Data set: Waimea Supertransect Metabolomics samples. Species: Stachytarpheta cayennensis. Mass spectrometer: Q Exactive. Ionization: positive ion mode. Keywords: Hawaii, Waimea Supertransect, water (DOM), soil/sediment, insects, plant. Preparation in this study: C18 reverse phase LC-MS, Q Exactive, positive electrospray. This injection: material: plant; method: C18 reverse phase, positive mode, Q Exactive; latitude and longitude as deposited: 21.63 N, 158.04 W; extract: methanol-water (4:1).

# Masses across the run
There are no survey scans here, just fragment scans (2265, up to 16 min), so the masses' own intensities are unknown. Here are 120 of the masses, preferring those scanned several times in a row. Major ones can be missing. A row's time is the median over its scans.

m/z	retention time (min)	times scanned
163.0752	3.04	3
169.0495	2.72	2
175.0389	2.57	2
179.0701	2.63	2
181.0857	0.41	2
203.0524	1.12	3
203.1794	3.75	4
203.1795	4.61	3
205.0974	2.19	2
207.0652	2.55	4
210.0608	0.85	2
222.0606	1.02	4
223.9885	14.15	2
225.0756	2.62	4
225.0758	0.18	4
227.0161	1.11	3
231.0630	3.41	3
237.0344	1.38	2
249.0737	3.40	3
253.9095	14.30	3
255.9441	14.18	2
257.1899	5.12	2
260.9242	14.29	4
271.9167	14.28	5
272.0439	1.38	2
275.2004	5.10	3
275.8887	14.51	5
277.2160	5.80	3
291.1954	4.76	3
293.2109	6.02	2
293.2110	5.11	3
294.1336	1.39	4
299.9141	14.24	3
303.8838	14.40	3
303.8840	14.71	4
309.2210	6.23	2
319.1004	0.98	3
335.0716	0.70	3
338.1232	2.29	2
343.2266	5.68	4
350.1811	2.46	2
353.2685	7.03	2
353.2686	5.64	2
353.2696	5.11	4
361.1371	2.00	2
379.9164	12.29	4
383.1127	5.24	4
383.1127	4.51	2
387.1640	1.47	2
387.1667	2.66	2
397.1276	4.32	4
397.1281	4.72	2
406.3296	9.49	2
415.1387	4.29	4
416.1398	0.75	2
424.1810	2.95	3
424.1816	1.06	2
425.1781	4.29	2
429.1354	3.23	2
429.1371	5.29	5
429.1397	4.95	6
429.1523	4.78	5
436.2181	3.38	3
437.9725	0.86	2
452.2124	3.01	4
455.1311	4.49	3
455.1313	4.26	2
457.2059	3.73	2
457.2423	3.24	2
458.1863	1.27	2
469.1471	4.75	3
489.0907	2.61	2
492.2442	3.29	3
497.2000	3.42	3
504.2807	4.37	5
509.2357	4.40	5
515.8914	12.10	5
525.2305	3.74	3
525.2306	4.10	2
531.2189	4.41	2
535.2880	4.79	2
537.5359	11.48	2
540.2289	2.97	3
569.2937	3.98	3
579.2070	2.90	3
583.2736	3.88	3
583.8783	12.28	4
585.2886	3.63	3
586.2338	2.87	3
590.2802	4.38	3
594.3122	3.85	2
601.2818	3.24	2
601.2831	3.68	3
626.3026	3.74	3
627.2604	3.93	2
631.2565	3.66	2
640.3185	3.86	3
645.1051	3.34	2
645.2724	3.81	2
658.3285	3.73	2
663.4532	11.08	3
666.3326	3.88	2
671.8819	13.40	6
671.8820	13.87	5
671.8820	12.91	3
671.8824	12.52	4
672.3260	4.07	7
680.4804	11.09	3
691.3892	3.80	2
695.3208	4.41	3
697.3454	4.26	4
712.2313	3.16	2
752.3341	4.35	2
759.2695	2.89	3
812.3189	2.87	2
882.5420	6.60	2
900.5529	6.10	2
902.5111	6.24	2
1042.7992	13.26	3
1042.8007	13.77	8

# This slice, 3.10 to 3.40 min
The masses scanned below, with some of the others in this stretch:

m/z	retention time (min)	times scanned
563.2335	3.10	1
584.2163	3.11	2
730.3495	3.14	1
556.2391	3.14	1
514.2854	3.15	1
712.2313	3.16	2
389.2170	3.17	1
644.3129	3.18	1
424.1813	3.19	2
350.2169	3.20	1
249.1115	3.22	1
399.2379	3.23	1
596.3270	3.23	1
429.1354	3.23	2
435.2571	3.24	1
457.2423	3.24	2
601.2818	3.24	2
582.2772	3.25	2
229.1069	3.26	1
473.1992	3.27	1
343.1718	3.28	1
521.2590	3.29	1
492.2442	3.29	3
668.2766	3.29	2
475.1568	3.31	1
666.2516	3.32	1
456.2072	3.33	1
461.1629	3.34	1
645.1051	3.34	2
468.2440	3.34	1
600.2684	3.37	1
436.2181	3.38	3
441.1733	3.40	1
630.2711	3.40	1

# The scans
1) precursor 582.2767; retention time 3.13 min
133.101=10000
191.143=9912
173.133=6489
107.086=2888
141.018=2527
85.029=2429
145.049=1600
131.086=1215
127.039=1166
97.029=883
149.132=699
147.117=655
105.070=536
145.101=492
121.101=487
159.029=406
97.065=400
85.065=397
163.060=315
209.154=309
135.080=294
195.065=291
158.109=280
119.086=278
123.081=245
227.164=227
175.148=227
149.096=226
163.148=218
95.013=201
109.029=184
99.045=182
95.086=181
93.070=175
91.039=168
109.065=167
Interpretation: C25H44NO14+; most likely C25H40O14 as [M+NH4]+. No structure assigned. Confidence 0.80.
Assigned peaks: 85.029: C4H5O2+ | 97.029: C5H5O2+ | 97.065: C6H9O+ | 105.070: C8H9+ | 107.086: C8H11+ | 121.101: C9H13+ | 127.039: C6H7O3+ | 131.086: C10H11+ | 133.101: C10H13+ | 141.018: C6H5O4+ | 145.049: C6H9O4+ | 145.101: C11H13+ | 147.117: C11H15+ | 149.132: C11H17+ | 159.029: C6H7O5+ | 173.133: C13H17+ | 191.143: C13H19O+

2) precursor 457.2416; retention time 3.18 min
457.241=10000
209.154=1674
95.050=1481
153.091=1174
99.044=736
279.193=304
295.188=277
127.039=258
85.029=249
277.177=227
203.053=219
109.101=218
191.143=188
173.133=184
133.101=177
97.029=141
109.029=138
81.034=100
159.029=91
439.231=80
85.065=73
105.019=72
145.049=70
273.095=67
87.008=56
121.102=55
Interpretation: Best ion formula, uncertain: C21H38NaO9+. A better scan would help confirm this. Confidence 0.62.
Assigned peaks: 81.034: C5H5O+ | 85.029: C4H5O2+ | 85.065: C5H9O+ | 95.050: C6H7O+ | 97.029: C5H5O2+ | 99.044: C5H7O2+ | 105.019: C3H5O4+ | 109.029: C6H5O2+ | 109.101: C8H13+ | 127.039: C6H7O3+ | 133.101: C10H13+ | 145.049: C6H9O4+ | 153.091: C9H13O2+ | 159.029: C6H7O5+ | 173.133: C13H17+ | 191.143: C13H19O+ | 203.053: C6H12NaO6+ | 209.154: C13H21O2+ | 273.095: C10H18NaO7+ | 277.177: C15H26NaO3+ | 279.193: C15H28NaO3+ | 295.188: C15H28NaO4+ | 439.231: C21H36NaO8+ loss of H2O | 457.241: C21H38NaO9+ (precursor)

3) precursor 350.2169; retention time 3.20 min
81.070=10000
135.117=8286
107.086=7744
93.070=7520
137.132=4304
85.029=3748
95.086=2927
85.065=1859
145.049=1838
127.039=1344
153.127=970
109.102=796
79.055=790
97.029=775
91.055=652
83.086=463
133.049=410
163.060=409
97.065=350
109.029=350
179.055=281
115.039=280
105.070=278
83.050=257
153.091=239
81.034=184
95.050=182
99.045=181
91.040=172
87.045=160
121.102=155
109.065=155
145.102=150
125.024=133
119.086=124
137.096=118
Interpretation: C16H32NO7+; most likely C16H28O7 as [M+NH4]+. No structure assigned. Confidence 0.96. Likely class: Prenol lipids.
Assigned peaks: 79.055: C6H7+ | 81.070: C6H9+ | 83.086: C6H11+ | 85.029: C4H5O2+ | 85.065: C5H9O+ | 91.055: C7H7+ | 93.070: C7H9+ | 95.086: C7H11+ | 97.029: C5H5O2+ | 107.086: C8H11+ | 109.102: C8H13+ | 127.039: C6H7O3+ | 133.049: C5H9O4+ | 135.117: C10H15+ | 137.132: C10H17+ | 145.049: C6H9O4+ | 153.127: C10H17O+ | 163.060: C6H11O5+
Possible structures for C16H28O7 [M+NH4]+ (probability): CC(C)C1(OC2OC(CO)C(O)C(O)C2O)CC=C(CO)CC1: 0.05 | CC(C)=CCC(O)C(C)=CCOC1OC(CO)C(O)C(O)C1O: 0.05 | not listed: 0.90

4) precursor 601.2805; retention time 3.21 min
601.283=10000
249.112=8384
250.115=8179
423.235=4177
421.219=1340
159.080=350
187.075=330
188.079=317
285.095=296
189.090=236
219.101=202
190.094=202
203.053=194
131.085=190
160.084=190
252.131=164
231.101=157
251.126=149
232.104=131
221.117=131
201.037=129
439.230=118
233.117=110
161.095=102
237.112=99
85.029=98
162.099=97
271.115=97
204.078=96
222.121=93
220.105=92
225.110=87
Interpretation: Best ion formula, uncertain: C27H46NaO13+. Confidence 0.66.
Assigned peaks: 159.080: C11H11O+ | 249.112: C14H17O4+ | 421.219: C21H34NaO7+ | 423.235: C21H36NaO7+ | 601.283: C27H46NaO13+ (precursor)

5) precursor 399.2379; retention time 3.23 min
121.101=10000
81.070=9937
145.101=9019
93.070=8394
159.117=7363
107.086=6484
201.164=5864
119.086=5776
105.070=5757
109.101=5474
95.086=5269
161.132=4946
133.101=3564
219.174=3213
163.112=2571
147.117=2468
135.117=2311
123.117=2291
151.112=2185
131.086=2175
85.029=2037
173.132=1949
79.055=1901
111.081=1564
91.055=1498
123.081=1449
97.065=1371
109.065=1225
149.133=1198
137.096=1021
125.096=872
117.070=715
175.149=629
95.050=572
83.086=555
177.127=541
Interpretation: C21H35O7+; most likely C21H34O7 as [M+H]+. No structure assigned. Confidence 0.76.
Assigned peaks: 79.055: C6H7+ | 81.070: C6H9+ | 83.086: C6H11+ | 85.029: C4H5O2+ | 91.055: C7H7+ | 93.070: C7H9+ | 95.050: C6H7O+ | 95.086: C7H11+ | 97.065: C6H9O+ | 105.070: C8H9+ | 107.086: C8H11+ | 109.065: C7H9O+ | 109.101: C8H13+ | 111.081: C7H11O+ | 117.070: C9H9+ | 119.086: C9H11+ | 121.101: C9H13+ | 123.081: C8H11O+ | 123.117: C9H15+ | 125.096: C8H13O+ | 131.086: C10H11+ | 133.101: C10H13+ | 135.117: C10H15+ | 137.096: C9H13O+ | 145.101: C11H13+ | 147.117: C11H15+ | 149.133: C11H17+ | 151.112: C10H15O+ | 159.117: C12H15+ | 161.132: C12H17+ | 163.112: C11H15O+ | 173.132: C13H17+ | 175.149: C13H19+ | 177.127: C12H17O+ | 201.164: C15H21+ | 219.174: C15H23O+

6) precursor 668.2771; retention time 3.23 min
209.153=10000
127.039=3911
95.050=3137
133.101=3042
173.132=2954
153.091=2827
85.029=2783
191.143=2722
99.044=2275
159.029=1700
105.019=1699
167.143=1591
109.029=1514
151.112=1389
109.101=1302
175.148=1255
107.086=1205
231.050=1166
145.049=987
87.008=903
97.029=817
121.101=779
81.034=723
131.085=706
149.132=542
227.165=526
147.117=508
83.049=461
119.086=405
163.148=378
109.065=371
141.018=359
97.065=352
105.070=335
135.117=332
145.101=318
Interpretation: C28H46NO17+; most likely C28H42O17 as [M+NH4]+. No structure assigned. Confidence 0.92.
Assigned peaks: 81.034: C5H5O+ | 83.049: C5H7O+ | 85.029: C4H5O2+ | 87.008: C3H3O3+ | 95.050: C6H7O+ | 97.029: C5H5O2+ | 99.044: C5H7O2+ | 105.019: C3H5O4+ | 107.086: C8H11+ | 109.029: C6H5O2+ | 109.101: C8H13+ | 119.086: C9H11+ | 121.101: C9H13+ | 127.039: C6H7O3+ | 131.085: C10H11+ | 133.101: C10H13+ | 145.049: C6H9O4+ | 147.117: C11H15+ | 149.132: C11H17+ | 151.112: C10H15O+ | 153.091: C9H13O2+ | 159.029: C6H7O5+ | 167.143: C11H19O+ | 173.132: C13H17+ | 175.148: C13H19+ | 191.143: C13H19O+ | 209.153: C13H21O2+ | 227.165: C13H23O3+ | 231.050: C9H11O7+

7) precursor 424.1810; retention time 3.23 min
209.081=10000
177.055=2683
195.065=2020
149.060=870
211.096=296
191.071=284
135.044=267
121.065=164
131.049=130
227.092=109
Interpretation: C17H30NO11+; most likely C17H26O11 as [M+NH4]+. No structure assigned. Confidence 0.99. Likely class: Prenol lipids.
Assigned peaks: 149.060: C9H9O2+ | 177.055: C10H9O3+ | 195.065: C10H11O4+ | 209.081: C11H13O4+
Possible structures for C17H26O11 [M+NH4]+ (probability): Ipolamiide, COC(=O)C1=COC(OC2OC(CO)C(O)C(O)C2O)C2C(C)(O)CCC12O: 0.29 | 5,9-epi-penstemoside, COC(=O)C1=COC(OC2OC(CO)C(O)C(O)C2O)C2C(C)CC(O)C12O: 0.06 | Shanzhiside methyl ester, COC(=O)C1=COC(OC2OC(CO)C(O)C(O)C2O)C2C1C(O)CC2(C)O: 0.06 | not listed: 0.59

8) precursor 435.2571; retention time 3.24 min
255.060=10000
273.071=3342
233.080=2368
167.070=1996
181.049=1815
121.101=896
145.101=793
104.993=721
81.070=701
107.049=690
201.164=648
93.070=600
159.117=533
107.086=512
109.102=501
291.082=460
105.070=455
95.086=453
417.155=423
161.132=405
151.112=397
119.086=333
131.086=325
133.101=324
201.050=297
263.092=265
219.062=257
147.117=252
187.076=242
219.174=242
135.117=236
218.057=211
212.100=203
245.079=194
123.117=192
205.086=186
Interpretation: Low-mass fragments fit 159.117 C12H15+, 145.101 C11H13+, 121.101 C9H13+, 109.102 C8H13+, 107.086 C8H11+, 107.049 C7H7O+, 93.070 C7H9+, 81.070 C6H9+.

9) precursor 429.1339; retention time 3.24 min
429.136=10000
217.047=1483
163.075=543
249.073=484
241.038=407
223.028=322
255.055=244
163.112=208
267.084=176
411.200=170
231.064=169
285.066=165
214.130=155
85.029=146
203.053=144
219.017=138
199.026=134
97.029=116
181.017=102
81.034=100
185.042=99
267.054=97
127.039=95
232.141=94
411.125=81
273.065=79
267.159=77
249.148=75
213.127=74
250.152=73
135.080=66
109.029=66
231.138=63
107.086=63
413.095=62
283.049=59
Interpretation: Appears at about the same time as scan 7, and together they fit one molecule, C17H26O11, as [M+NH4]+ there and [M+Na]+ here. Without that clue: Low-mass fragments fit 163.112 C11H15O+, 127.039 C6H7O3+, 97.029 C5H5O2+, 85.029 C4H5O2+, 81.034 C5H5O+.

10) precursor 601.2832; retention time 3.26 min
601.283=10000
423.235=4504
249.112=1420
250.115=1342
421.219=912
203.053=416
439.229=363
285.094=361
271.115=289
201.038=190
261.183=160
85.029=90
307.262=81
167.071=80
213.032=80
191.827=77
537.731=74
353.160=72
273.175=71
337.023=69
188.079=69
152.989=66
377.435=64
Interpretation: C27H46NaO13+; most likely C27H46O13 as [M+Na]+. No structure assigned. Confidence 0.99.
Assigned peaks: 201.038: C6H10NaO6+ | 203.053: C6H12NaO6+ | 249.112: C14H17O4+ | 271.115: C11H20NaO6+ | 285.094: C11H18NaO7+ | 423.235: C21H36NaO7+ | 601.283: C27H46NaO13+ (precursor)
Possible structures for C27H46O13 [M+Na]+ (probability): CC(=CCOC1OC(CO)C(O)C(O)C1O)CCC=C(C)C(O)CC=C(C)COC1OC(CO)C(O)C(O)C1O (in silico): 0.14 | not listed: 0.86

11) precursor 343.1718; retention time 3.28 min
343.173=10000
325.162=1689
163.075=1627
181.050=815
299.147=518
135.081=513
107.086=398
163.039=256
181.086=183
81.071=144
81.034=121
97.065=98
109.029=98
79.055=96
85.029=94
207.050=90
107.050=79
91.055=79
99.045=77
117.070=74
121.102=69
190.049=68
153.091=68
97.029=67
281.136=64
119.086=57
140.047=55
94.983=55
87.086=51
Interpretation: Candidate ion formulas, none certain: C15H28NaO7+, score 0.65. Top candidate: [M+Na]+ of C15H28O7. Under C15H28NaO7+: fragment formulas: 325.162 C15H26NaO6+, 299.147 C13H24NaO6+, 207.050 C7H11O7+, 181.086 C10H13O3+, 181.050 C9H9O4+, 163.075 C10H11O2+, 163.039 C9H7O3+, 135.081 C9H11O+, 121.102 C9H13+, 117.070 C9H9+, 109.029 C6H5O2+, 107.086 C8H11+, 107.050 C7H7O+, 99.045 C5H7O2+, 97.065 C6H9O+, 91.055 C7H7+, 85.029 C4H5O2+, 81.071 C6H9+, 81.034 C5H5O+, 79.055 C6H7+. Mass differences fit H2O to 325.162.

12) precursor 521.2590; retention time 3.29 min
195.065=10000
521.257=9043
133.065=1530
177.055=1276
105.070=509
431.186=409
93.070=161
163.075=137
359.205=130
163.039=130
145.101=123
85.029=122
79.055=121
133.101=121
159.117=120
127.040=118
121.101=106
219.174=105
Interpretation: Best ion formula, uncertain: C24H41O12+. A better scan would help confirm this. Confidence 0.82.
Assigned peaks: 105.070: C8H9+ | 133.065: C9H9O+ | 177.055: C10H9O3+ | 195.065: C10H11O4+ | 521.257: C24H41O12+ (precursor)

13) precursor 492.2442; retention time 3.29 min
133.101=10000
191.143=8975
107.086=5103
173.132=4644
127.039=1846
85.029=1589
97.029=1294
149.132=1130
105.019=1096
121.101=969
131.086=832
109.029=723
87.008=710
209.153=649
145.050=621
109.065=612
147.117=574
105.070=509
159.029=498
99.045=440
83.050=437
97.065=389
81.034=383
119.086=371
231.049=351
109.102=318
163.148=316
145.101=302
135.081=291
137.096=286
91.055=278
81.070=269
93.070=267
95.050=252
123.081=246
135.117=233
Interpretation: C22H38NO11+; most likely C22H34O11 as [M+NH4]+. No structure assigned. Confidence 0.98.
Assigned peaks: 83.050: C5H7O+ | 85.029: C4H5O2+ | 87.008: C3H3O3+ | 97.029: C5H5O2+ | 99.045: C5H7O2+ | 105.019: C3H5O4+ | 105.070: C8H9+ | 107.086: C8H11+ | 109.029: C6H5O2+ | 109.065: C7H9O+ | 121.101: C9H13+ | 127.039: C6H7O3+ | 131.086: C10H11+ | 133.101: C10H13+ | 145.050: C6H9O4+ | 147.117: C11H15+ | 149.132: C11H17+ | 159.029: C6H7O5+ | 173.132: C13H17+ | 191.143: C13H19O+ | 209.153: C13H21O2+

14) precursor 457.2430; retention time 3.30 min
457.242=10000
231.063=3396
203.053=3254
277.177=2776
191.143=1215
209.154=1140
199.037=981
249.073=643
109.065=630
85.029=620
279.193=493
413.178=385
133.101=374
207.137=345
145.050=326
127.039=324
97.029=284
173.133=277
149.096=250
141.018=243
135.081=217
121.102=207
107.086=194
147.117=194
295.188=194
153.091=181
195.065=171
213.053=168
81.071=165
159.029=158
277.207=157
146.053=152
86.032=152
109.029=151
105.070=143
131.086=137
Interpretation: Low-mass fragments fit 173.133 C13H17+, 153.091 C9H13O2+, 149.096 C10H13O+, 147.117 C11H15+, 145.050 C6H9O4+, 141.018 C6H5O4+, 135.081 C9H11O+, 127.039 C6H7O3+, 121.102 C9H13+, 109.065 C7H9O+, 107.086 C8H11+, 97.029 C5H5O2+.

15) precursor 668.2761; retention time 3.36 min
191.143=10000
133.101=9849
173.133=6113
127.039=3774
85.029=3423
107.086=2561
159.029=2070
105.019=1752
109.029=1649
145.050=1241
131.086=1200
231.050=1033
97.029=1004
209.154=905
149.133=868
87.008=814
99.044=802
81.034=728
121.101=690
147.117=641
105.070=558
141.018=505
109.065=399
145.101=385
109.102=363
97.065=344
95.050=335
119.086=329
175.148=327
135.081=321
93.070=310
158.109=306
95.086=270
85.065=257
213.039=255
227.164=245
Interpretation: C28H46NO17+; most likely C28H42O17 as [M+NH4]+. No structure assigned. Confidence 0.92.
Assigned peaks: 81.034: C5H5O+ | 85.029: C4H5O2+ | 87.008: C3H3O3+ | 97.029: C5H5O2+ | 99.044: C5H7O2+ | 105.019: C3H5O4+ | 105.070: C8H9+ | 107.086: C8H11+ | 109.029: C6H5O2+ | 121.101: C9H13+ | 127.039: C6H7O3+ | 131.086: C10H11+ | 133.101: C10H13+ | 141.018: C6H5O4+ | 145.050: C6H9O4+ | 147.117: C11H15+ | 149.133: C11H17+ | 159.029: C6H7O5+ | 173.133: C13H17+ | 191.143: C13H19O+ | 209.154: C13H21O2+ | 231.050: C9H11O7+

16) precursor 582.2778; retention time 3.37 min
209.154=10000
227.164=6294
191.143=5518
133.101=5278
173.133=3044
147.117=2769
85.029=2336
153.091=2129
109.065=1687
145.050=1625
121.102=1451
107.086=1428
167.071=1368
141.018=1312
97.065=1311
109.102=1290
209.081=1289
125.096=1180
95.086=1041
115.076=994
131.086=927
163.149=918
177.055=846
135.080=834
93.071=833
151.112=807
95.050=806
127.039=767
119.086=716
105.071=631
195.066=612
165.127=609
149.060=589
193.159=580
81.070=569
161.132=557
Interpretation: C25H44NO14+; most likely C25H40O14 as [M+NH4]+. No structure assigned. Confidence 0.83.
Assigned peaks: 81.070: C6H9+ | 85.029: C4H5O2+ | 93.071: C7H9+ | 95.050: C6H7O+ | 95.086: C7H11+ | 97.065: C6H9O+ | 105.071: C8H9+ | 107.086: C8H11+ | 109.065: C7H9O+ | 109.102: C8H13+ | 115.076: C6H11O2+ | 119.086: C9H11+ | 121.102: C9H13+ | 125.096: C8H13O+ | 127.039: C6H7O3+ | 131.086: C10H11+ | 133.101: C10H13+ | 135.080: C9H11O+ | 141.018: C6H5O4+ | 145.050: C6H9O4+ | 147.117: C11H15+ | 149.060: C9H9O2+ | 151.112: C10H15O+ | 153.091: C9H13O2+ | 161.132: C12H17+ | 163.149: C12H19+ | 165.127: C11H17O+ | 167.071: C9H11O3+ | 173.133: C13H17+ | 177.055: C10H9O3+ | 191.143: C13H19O+ | 193.159: C13H21O+ | 195.066: C10H11O4+ | 209.081: C11H13O4+ | 209.154: C13H21O2+ | 227.164: C13H23O3+

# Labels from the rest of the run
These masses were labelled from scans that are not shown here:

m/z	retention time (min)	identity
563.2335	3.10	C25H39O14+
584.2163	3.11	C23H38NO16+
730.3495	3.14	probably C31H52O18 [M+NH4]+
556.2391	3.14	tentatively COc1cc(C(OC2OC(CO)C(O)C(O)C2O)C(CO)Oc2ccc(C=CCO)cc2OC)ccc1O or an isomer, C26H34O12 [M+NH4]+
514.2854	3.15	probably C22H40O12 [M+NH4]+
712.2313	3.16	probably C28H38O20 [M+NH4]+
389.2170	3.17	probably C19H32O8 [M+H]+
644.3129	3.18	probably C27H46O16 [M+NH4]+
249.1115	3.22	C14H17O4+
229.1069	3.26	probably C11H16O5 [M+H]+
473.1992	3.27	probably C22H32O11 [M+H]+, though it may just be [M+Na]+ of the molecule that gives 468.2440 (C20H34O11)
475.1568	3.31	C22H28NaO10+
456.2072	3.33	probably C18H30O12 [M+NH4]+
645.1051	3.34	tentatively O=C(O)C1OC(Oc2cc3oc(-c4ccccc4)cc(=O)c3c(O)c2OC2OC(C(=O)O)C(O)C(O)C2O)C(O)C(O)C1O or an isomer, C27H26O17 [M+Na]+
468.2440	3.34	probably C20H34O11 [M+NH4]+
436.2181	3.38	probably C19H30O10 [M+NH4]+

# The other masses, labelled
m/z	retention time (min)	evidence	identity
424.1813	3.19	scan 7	probably C17H26O11 [M+NH4]+
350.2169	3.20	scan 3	probably C16H28O7 [M+NH4]+
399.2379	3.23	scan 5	probably C21H34O7 [M+H]+
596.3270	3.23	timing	probably [M+NH4]+ of the molecule that gives 601.2818 (C27H46O13)
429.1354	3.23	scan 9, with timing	probably [M+Na]+ of the molecule that gives 424.1813 (C17H26O11)
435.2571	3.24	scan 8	no label
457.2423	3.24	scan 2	tentatively C21H38NaO9+
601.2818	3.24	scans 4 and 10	probably C27H46O13 [M+Na]+
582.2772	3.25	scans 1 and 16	probably C25H40O14 [M+NH4]+
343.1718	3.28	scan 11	no label
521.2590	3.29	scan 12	tentatively C24H41O12+
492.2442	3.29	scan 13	probably C22H34O11 [M+NH4]+
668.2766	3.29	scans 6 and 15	probably C28H42O17 [M+NH4]+
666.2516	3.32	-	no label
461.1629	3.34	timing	probably [M+Na]+ of the molecule that gives 456.2072 (C18H30O12)
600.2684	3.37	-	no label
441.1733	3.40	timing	probably [M+Na]+ of the molecule that gives 436.2181 (C19H30O10)
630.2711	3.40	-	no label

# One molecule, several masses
- At 3.19 min, 2 masses probably come from one molecule, C17H26O11: 424.1813 [M+NH4]+ and 429.1354 [M+Na]+.
- At 3.24 min, 2 masses probably come from one molecule, C27H46O13: 601.2818 [M+Na]+ and 596.3270 [M+NH4]+.
- At 3.33 min, 2 masses probably come from one molecule, C18H30O12: 456.2072 [M+NH4]+ and 461.1629 [M+Na]+.
- At 3.38 min, 2 masses probably come from one molecule, C19H30O10: 436.2181 [M+NH4]+ and 441.1733 [M+Na]+.